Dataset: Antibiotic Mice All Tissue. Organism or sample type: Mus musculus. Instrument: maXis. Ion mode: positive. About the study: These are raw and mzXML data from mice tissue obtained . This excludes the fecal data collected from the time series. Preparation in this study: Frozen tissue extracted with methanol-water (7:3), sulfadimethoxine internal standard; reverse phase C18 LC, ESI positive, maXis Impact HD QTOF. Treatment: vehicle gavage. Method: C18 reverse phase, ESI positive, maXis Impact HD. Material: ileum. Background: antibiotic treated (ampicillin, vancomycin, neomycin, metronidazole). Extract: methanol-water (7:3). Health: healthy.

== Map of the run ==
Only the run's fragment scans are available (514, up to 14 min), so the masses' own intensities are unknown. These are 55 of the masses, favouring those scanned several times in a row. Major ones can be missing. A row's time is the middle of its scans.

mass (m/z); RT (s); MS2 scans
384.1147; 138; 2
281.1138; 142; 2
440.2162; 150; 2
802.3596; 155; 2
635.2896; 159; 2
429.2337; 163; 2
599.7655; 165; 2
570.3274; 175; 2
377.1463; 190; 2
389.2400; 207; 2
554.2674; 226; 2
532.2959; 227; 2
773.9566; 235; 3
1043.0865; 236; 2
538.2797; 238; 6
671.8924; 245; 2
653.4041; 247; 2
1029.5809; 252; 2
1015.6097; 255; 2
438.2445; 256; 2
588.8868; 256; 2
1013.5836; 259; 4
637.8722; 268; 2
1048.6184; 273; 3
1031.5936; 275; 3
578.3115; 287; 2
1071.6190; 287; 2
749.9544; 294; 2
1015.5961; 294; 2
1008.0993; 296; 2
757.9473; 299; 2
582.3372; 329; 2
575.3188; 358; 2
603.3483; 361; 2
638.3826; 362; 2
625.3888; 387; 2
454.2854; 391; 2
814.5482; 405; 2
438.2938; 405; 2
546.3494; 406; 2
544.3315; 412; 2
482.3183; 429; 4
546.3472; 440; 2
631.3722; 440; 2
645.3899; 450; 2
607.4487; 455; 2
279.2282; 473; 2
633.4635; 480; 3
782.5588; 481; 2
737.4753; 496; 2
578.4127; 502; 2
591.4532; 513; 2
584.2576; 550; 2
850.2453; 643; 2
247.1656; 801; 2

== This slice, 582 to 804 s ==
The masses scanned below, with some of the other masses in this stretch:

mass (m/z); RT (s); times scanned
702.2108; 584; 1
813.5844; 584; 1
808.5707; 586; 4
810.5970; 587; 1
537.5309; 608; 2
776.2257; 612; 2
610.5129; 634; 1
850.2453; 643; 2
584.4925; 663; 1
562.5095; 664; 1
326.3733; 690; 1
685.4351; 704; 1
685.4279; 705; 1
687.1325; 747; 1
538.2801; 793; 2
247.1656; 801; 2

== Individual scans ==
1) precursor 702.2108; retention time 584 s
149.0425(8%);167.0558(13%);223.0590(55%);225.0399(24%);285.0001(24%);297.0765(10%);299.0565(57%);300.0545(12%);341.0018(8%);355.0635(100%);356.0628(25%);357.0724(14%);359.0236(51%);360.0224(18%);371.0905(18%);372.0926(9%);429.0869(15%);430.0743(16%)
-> Likely siloxane background ion. (p = 0.95)

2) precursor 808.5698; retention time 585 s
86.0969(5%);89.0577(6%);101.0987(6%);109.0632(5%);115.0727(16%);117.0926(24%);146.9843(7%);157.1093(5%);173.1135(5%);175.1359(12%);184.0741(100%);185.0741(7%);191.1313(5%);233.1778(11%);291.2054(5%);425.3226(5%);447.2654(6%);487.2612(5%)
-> Tentatively CCCCCCCCCCCCCCCC(=O)OCC(COP(=O)([O-])OCC[N+](C)(C)C)OC(=O)CCCCCCCC1OOC(CCCCCCCC)O1 or a related isomer (C42H82NO11P, [M+H]+). (p = 0.57).
Annotated peaks:
  86.0969: C5H12N+
  146.9843: C4H4O4P+
  175.1359: C12H17N+•
  233.1778: C15H23NO+•

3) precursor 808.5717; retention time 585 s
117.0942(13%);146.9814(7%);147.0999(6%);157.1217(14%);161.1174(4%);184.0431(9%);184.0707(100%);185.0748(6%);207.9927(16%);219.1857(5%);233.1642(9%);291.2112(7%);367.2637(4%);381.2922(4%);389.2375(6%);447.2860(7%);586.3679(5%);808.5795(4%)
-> Best ion formula, uncertain: C42H83NO11P+.

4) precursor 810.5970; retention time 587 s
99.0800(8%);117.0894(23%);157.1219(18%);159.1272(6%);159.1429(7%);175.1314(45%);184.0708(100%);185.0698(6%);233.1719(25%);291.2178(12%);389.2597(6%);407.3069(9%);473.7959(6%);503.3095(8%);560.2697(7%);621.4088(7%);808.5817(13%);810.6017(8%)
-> Best ion formula, uncertain: C46H85NO8P+. This scan alone may not settle the call.

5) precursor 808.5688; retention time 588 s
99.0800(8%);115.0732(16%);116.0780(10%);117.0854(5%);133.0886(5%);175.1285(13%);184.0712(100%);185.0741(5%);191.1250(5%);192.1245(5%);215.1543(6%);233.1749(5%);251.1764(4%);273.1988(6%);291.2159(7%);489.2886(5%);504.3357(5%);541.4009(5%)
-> Best ion formula, uncertain: C42H83NO11P+. (p = 0.73). Likely class: Glycerophospholipids.
Annotated peaks:
  99.0800: C6H11O+
  233.1749: C12H25O4+
  251.1764: C12H28O3P+
  291.2159: C15H31O5+
  541.4009: C31H58O5P+

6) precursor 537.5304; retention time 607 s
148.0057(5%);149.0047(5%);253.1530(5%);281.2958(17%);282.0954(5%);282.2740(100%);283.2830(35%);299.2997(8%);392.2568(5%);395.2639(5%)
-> Best ion formula, uncertain: C34H69N2O2+. This scan alone may not settle the call. Much of the strong signal is not assigned to this ion.

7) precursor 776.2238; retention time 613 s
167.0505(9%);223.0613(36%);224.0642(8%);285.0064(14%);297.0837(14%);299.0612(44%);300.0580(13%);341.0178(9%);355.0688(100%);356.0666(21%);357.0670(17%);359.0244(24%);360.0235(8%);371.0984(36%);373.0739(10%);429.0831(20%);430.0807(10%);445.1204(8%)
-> Likely siloxane background ion. (p = 0.95)

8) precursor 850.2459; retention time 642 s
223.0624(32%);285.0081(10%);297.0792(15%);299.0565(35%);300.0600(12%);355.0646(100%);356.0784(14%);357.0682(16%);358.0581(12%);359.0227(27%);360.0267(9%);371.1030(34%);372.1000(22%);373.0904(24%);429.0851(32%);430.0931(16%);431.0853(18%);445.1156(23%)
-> Likely siloxane background ion. This scan alone may not settle the call. (p = 0.93)

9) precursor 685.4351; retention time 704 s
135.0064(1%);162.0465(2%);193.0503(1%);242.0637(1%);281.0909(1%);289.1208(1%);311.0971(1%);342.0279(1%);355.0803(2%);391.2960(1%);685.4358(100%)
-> Best ion formula, uncertain: C42H63NaO4P+. This ion alone may not settle the call.

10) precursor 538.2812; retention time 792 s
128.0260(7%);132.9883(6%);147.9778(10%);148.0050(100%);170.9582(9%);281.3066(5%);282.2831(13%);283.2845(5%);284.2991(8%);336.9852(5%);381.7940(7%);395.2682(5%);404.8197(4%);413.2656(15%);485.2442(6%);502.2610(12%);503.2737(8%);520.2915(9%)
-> The ion is C26H45NNaO7S+. (p = 0.98). Likely class: Steroids and steroid derivatives.
Annotated peaks:
  148.0050: C4H6NO3S+
  170.9582: C2H3O7S+

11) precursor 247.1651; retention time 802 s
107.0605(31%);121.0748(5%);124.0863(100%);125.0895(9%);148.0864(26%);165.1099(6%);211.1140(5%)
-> Best ion formula, uncertain: C12H19N6+. (p = 0.74).
Annotated peaks:
  107.0605: C6H7N2+
  121.0748: C7H9N2+
  124.0863: C6H10N3+
  148.0864: C8H10N3+ (loss of C4H9N3)

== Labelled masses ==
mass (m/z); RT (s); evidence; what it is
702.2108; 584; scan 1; probably a siloxane background ion
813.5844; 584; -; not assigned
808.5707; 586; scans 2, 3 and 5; tentatively CCCCCCCCCCCCCCCC(=O)OCC(COP(=O)([O-])OCC[N+](C)(C)C)OC(=O)CCCCCCCC1OOC(CCCCCCCC)O1 or an isomer, C42H82NO11P [M+H]+
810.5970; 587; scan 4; tentatively C46H85NO8P+
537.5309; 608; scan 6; tentatively C34H69N2O2+ (the spectrum may be mixed)
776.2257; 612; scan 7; probably a siloxane background ion
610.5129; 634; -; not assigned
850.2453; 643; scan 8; probably a siloxane background ion
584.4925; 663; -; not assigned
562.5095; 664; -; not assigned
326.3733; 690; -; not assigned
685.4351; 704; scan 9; tentatively C42H63NaO4P+
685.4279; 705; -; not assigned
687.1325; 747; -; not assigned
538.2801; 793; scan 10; C26H45NNaO7S+
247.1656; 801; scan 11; tentatively C12H19N6+